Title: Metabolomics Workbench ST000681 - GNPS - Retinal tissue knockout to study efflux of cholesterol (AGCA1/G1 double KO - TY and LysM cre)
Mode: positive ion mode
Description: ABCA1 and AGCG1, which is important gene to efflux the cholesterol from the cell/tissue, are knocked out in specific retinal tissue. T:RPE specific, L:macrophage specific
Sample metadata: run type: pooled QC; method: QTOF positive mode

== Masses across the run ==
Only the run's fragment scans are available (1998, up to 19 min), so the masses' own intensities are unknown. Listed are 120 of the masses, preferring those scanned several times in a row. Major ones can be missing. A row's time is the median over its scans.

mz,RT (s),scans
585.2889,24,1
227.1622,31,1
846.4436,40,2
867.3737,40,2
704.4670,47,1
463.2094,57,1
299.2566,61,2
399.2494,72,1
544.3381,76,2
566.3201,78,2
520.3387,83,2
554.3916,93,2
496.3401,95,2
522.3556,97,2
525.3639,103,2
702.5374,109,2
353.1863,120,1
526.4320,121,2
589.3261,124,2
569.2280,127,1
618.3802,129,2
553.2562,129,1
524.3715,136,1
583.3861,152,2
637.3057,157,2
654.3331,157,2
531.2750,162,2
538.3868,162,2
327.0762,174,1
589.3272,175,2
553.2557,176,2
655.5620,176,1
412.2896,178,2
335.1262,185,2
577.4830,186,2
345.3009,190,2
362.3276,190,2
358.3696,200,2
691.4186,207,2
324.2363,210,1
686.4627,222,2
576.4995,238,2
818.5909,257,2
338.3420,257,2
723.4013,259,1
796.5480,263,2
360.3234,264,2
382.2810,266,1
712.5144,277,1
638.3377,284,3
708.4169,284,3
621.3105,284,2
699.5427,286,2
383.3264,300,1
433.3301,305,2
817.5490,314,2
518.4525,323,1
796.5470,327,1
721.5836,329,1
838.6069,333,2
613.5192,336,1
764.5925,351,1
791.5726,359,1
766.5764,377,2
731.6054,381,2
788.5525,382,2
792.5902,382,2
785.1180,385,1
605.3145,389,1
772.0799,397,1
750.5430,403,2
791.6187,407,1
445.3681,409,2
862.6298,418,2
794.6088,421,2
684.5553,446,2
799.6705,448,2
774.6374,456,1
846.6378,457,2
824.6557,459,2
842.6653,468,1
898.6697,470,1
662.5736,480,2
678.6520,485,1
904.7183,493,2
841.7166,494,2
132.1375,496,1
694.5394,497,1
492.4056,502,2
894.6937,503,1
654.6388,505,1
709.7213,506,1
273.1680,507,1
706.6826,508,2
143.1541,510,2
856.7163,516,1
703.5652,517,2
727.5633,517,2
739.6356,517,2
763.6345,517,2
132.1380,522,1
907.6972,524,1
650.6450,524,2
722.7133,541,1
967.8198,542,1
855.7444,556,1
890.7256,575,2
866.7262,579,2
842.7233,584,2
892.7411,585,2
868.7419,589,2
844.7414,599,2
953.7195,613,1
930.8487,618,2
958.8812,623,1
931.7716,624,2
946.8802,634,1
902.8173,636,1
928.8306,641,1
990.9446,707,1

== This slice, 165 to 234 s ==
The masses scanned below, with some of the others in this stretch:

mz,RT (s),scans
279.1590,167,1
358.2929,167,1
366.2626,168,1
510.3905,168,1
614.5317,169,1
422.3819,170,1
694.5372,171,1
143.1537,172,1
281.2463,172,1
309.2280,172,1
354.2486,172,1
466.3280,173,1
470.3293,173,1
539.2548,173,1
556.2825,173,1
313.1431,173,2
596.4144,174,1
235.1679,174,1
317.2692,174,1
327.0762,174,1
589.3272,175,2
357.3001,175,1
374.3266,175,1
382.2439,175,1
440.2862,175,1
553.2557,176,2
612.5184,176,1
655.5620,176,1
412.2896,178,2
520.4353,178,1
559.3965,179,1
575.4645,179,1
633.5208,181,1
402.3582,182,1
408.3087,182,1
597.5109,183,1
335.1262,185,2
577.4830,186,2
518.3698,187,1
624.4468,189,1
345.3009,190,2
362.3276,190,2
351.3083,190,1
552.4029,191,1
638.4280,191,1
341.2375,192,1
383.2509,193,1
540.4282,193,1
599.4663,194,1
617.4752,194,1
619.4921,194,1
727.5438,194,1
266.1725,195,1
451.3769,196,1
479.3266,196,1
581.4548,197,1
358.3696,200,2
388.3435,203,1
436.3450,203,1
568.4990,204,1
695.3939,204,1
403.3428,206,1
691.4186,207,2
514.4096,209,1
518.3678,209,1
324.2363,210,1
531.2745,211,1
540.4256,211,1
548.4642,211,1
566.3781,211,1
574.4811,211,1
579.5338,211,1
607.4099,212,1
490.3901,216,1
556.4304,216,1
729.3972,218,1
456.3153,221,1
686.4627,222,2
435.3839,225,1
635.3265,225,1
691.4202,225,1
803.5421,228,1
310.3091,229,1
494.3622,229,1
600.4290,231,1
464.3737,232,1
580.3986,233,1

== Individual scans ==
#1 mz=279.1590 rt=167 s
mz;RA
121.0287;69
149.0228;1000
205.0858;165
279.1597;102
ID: [M+H]+ of C16H22O4; a weak lead is Dibutyl phthalate, CCCCOC(=O)c1ccccc1C(=O)OCCCC or something close to it. Likely class: Benzene and substituted derivatives.
Fragment ions: m/z 121.0287 C7H5O2+; m/z 149.0228 C8H5O3+; m/z 205.0858 C12H13O3+ (C4H10O lost); m/z 279.1597 C16H23O4+ (precursor)
Candidates for C16H22O4 [M+H]+, with the chance of each: 0.36 Dibutyl phthalate, CCCCOC(=O)c1ccccc1C(=O)OCCCC; 0.11 Octyl hydrogen phthalate, CCCCCCCCOC(=O)c1ccccc1C(=O)O; 0.10 Butyl isobutyl phthalate, CCCCOC(=O)c1ccccc1C(=O)OCC(C)C; 0.08 Diisobutyl phthalate, CC(C)COC(=O)c1ccccc1C(=O)OCC(C)C; 0.35 not listed

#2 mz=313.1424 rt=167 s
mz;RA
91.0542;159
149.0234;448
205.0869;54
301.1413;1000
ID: Likely Benzyl butyl phthalate, CCCCOC(=O)c1ccccc1C(=O)OCc1ccccc1 or a close isomer (C19H20O4, [M+H]+).
Fragment ions: m/z 91.0542 C7H7+; m/z 149.0234 C8H5O3+; m/z 205.0869 C12H13O3+
Candidates for C19H20O4 [M+H]+, with the chance of each: 0.43 Benzyl butyl phthalate, CCCCOC(=O)c1ccccc1C(=O)OCc1ccccc1; 0.57 not listed

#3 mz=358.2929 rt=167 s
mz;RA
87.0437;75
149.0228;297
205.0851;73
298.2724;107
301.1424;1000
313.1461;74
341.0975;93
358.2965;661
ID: Best ion formula, uncertain: C20H40NO4+. A better scan would help confirm this.

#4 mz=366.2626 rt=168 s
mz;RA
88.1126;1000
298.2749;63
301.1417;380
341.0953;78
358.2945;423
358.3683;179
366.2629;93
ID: Best ion formula, uncertain: C21H36NO4+. A better scan would help confirm this.
Fragment ions: m/z 88.1126 C5H14N+; m/z 366.2629 C21H36NO4+ (precursor)

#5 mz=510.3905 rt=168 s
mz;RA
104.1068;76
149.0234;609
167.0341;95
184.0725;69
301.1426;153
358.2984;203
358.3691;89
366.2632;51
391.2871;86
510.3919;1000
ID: Best ion formula, uncertain: C26H57NO6P+. A better scan would help confirm this.

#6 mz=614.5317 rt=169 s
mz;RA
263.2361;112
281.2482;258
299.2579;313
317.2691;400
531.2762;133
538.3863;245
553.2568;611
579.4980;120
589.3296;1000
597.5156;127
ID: Best ion formula, uncertain: C36H72NO6+. A better scan would help confirm this. Much of the strong signal is not assigned to this ion.

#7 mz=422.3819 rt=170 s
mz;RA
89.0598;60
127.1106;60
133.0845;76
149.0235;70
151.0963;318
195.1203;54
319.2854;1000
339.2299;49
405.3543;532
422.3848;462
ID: Ion C23H52NO5+, likely [M+NH4]+ of C23H48O5; structure open.
Fragment ions: m/z 127.1106 C8H15O+; m/z 151.0963 C6H15O4+; m/z 319.2854 C18H39O4+; m/z 405.3543 C23H49O5+ (NH3 lost); m/z 422.3848 C23H52NO5+ (precursor)

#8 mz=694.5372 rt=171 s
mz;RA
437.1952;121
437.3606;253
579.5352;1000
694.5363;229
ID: Composition C37H77NO8P+; not identified further.

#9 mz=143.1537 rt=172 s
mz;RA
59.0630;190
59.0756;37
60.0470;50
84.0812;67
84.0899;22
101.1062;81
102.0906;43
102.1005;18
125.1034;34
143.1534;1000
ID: Ion C8H19N2+, likely [M+H]+ of C8H18N2; structure open.

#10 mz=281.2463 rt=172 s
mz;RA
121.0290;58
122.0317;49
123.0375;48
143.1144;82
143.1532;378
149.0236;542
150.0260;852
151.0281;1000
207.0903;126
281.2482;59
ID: Best ion formula, uncertain: C18H33O2+. May be an in-source fragment. Much of the strong signal is not assigned to this ion.

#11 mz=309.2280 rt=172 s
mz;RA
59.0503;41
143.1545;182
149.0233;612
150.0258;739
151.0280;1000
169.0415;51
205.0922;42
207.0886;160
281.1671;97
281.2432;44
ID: Best ion formula, uncertain: C15H33O6+. The call may need more than this one scan. Much of the strong signal is not assigned to this ion.

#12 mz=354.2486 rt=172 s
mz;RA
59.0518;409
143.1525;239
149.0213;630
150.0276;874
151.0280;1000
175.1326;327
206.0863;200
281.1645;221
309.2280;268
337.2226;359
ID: Best ion formula, uncertain: C16H36NO7+. The call may need more than this one scan. Much of the strong signal is not assigned to this ion.

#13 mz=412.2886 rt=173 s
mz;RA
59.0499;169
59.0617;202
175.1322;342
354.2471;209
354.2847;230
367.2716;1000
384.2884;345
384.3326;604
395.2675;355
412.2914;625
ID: Fragments with one fitting formula: 59.0499 C3H7O+. Formula: undetermined. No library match.

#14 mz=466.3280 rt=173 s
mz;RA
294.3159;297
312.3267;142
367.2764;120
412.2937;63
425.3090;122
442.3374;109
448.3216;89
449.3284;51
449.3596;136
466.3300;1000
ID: Best ion formula, uncertain: C23H49NO6P+.
Fragment ions: m/z 294.3159 C20H40N+; m/z 312.3267 C20H42NO+; m/z 466.3300 C23H49NO6P+ (precursor)

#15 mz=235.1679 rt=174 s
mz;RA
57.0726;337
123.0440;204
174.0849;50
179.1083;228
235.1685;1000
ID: Ion C15H23O2+, likely [M+H]+ of C15H22O2; structure open.

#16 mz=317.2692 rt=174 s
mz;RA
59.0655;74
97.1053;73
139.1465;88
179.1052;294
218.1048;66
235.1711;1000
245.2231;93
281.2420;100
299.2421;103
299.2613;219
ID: Best ion formula, uncertain: C18H37O4+. Much of the strong signal is not assigned to this ion.

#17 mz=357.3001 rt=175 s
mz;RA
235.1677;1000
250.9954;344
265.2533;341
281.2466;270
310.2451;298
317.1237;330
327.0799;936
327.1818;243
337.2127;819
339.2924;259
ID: Best ion formula, uncertain: C21H41O4+. Much of the strong signal is not assigned to this ion.

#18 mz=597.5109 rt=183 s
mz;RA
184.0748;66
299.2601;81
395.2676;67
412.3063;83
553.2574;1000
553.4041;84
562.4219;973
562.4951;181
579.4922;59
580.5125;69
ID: Best ion formula, uncertain: C36H69O6+. Much of the strong signal is not assigned to this ion.

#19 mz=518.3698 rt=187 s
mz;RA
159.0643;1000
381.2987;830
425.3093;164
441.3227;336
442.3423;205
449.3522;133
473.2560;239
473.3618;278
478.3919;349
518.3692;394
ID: Best ion formula, uncertain: C27H52NO8+.
Fragment ions: m/z 159.0643 C7H11O4+; m/z 381.2987 C23H41O4+; m/z 425.3093 C21H45O8+ (C6H7N lost); m/z 441.3227 C25H45O6+ (C2H7NO2 lost); m/z 518.3692 C27H52NO8+ (precursor)
Candidates for C27H48O8 [M+NH4]+, with the chance of each: 0.39 2,3-diacetyloxypropyl 12-acetyloxyoctadecanoate, CCCCCCC(CCCCCCCCCCC(=O)OCC(COC(C)=O)OC(C)=O)OC(C)=O; 0.61 not listed

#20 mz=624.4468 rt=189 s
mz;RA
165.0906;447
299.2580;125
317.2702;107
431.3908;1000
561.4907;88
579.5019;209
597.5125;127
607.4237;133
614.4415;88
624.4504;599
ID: Ion C35H62NO8+, likely [M+NH4]+ of C35H58O8; structure open. Likely class: Prenol lipids.
Fragment ions: m/z 165.0906 C10H13O2+; m/z 299.2580 C18H35O3+; m/z 431.3908 C29H51O2+; m/z 607.4237 C35H59O8+ (NH3 lost); m/z 624.4504 C35H62NO8+ (precursor)
Candidates for C35H58O8 [M+NH4]+, with the chance of each: 0.23 Cc1c(C)c2c(c(C)c1OC1OC(C(=O)O)C(O)C(O)C1O)CCC(C)(CCCC(C)CCCC(C)CCCC(C)C)O2 (in silico); 0.77 not listed

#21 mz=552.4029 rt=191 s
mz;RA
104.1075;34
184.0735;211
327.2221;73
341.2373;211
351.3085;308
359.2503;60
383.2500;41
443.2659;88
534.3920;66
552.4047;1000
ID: [M+H]+ of LPC 20:0, C28H58NO7P (rule-based lipid annotation).
Fragment ions: m/z 104.1075 C5H14NO+; m/z 184.0735 C5H15NO4P+; m/z 534.3920 C28H57NO6P+ (H2O lost); m/z 552.4047 C28H59NO7P+ (precursor)

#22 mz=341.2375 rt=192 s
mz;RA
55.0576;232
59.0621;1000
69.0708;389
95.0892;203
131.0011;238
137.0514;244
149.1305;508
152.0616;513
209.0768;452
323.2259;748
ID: Mass differences fit H2O to 323.2259. Fragments with one fitting formula: 69.0708 C5H9+. Formula: undetermined. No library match.

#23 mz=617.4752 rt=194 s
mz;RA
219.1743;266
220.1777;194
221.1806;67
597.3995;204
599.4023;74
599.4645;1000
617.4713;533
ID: Mass differences fit H2O to 599.4645. Ranked ion formulas (unconfirmed): C33H65N2O8+ 0.46. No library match.

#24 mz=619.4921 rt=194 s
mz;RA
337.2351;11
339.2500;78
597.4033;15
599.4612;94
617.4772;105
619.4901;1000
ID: Ranked ion formulas (unconfirmed): C36H68NaO6+ 0.09. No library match.

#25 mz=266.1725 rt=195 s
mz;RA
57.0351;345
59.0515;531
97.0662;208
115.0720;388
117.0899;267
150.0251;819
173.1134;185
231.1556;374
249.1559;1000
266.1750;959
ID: Formula: undetermined. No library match.

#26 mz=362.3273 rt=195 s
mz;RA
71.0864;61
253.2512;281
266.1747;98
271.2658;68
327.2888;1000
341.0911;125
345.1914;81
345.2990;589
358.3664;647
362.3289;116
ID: Composition C20H44NO4+; not identified further. Another ion of the same compound would help confirm this.
Fragment ions: m/z 71.0864 C5H11+; m/z 253.2512 C17H33O+; m/z 327.2888 C20H39O3+ (H2O + NH3 lost); m/z 345.2990 C20H41O4+ (NH3 lost); m/z 362.3289 C20H44NO4+ (precursor)

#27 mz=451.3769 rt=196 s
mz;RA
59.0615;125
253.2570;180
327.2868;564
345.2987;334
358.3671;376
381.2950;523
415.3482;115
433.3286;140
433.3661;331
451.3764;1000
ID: Mass differences fit H2O to 433.3661. Fragments with one fitting formula: 59.0615 C2H7N2+. Formula: undetermined. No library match.

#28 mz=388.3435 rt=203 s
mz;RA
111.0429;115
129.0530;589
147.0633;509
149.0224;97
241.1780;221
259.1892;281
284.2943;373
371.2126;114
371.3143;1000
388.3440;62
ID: Composition C22H46NO4+; not identified further. Another ion of the same compound would help confirm this.
Fragment ions: m/z 111.0429 C6H7O2+; m/z 259.1892 C14H27O4+; m/z 284.2943 C18H38NO+; m/z 371.3143 C22H43O4+ (NH3 lost); m/z 388.3440 C22H46NO4+ (precursor)

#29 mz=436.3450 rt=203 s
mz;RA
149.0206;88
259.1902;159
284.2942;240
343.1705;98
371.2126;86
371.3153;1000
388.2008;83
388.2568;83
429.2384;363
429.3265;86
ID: Best ion formula, uncertain: C26H46NO4+. The call may need more than this one scan.
Fragment ions: m/z 259.1902 C14H27O4+; m/z 284.2942 C18H38NO+; m/z 371.3153 C22H43O4+ (C4H3N lost)

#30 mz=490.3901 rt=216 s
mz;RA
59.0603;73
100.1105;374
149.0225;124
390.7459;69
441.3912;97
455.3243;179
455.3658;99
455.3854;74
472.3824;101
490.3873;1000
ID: Fragments with one fitting formula: 59.0603 C2H7N2+. Formula: undetermined. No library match.

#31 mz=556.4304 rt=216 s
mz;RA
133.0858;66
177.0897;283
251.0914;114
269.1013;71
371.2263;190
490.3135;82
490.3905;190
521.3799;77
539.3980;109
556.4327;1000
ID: Formula: undetermined. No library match.

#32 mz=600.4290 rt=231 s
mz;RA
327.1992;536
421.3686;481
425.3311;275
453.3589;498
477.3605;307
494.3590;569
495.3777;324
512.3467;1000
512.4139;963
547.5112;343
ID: Formula: undetermined. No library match.

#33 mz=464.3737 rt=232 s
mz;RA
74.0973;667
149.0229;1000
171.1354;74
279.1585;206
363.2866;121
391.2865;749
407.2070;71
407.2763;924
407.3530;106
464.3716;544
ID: Composition C28H50NO4+; not identified further. Likely class: Benzene and substituted derivatives.
Fragment ions: m/z 149.0229 C8H5O3+; m/z 279.1585 C16H23O4+; m/z 363.2866 C23H39O3+; m/z 391.2865 C24H39O4+ (C4H11N lost); m/z 407.3530 C26H47O3+ (C2H3NO lost); m/z 464.3716 C28H50NO4+ (precursor)

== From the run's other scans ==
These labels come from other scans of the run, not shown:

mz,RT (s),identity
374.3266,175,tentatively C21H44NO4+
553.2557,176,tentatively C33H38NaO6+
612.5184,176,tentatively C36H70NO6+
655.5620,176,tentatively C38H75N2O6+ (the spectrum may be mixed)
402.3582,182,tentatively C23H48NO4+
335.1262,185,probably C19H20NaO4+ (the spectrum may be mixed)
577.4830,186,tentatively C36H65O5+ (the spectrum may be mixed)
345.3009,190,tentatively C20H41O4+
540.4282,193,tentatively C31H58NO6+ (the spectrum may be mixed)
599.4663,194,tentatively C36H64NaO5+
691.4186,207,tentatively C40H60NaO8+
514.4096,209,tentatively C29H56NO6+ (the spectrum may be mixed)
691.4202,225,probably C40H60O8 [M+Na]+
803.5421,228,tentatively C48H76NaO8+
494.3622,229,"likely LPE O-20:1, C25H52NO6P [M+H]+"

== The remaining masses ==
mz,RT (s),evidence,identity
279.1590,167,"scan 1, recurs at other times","tentatively Dibutyl phthalate or an isomer, C16H22O4 [M+H]+, usually a lab contaminant (perhaps background, or a peak's tail)"
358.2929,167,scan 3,tentatively C20H40NO4+
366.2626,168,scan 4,tentatively C21H36NO4+
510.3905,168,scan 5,tentatively C26H57NO6P+
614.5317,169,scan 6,tentatively C36H72NO6+ (the spectrum may be mixed)
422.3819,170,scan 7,probably C23H48O5 [M+NH4]+
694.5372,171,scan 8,probably C37H77NO8P+
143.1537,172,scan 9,probably C8H18N2 [M+H]+
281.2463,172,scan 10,tentatively C18H33O2+ (the spectrum may be mixed)
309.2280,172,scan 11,tentatively C15H33O6+ (the spectrum may be mixed)
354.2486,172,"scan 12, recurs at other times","tentatively C16H36NO7+ (the spectrum may be mixed) (perhaps background, or a peak's tail)"
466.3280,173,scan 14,tentatively C23H49NO6P+
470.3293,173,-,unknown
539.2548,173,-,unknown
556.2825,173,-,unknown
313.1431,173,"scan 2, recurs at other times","likely Benzyl butyl phthalate or an isomer, C19H20O4 [M+H]+, usually a lab contaminant (perhaps background, or a peak's tail)"
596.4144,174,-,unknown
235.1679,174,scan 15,probably C15H22O2 [M+H]+
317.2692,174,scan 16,tentatively C18H37O4+ (the spectrum may be mixed)
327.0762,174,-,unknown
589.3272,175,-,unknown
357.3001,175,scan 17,tentatively C21H41O4+ (the spectrum may be mixed)
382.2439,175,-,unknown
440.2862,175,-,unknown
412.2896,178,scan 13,unknown
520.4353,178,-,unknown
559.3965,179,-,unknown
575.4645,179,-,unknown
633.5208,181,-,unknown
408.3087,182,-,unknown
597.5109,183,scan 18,tentatively C36H69O6+ (the spectrum may be mixed)
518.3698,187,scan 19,tentatively C27H52NO8+
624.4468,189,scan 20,probably C35H58O8 [M+NH4]+
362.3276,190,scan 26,probably C20H44NO4+
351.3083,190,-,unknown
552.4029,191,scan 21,"LPC 20:0, C28H58NO7P [M+H]+"
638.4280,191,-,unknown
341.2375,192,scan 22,unknown
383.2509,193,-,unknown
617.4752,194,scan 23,unknown
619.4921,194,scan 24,unknown
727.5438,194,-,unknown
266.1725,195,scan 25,unknown
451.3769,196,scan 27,unknown
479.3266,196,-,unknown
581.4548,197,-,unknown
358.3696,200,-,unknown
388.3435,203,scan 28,probably C22H46NO4+
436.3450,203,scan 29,tentatively C26H46NO4+
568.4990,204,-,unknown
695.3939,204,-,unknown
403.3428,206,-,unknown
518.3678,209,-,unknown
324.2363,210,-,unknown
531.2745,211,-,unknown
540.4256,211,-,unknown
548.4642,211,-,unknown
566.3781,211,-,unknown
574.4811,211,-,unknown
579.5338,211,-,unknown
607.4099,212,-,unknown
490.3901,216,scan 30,unknown
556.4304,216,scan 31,unknown
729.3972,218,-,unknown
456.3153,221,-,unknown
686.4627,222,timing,probably [M+NH4]+ of the molecule that gives 691.4202 (C40H60O8)
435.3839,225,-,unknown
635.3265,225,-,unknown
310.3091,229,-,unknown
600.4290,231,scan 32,unknown
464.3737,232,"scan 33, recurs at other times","C28H50NO4+ (perhaps background, or a peak's tail)"
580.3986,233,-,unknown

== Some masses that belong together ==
- At 225 s, 2 masses probably come from one molecule, C40H60O8: 691.4202 [M+Na]+ and 686.4627 [M+NH4]+.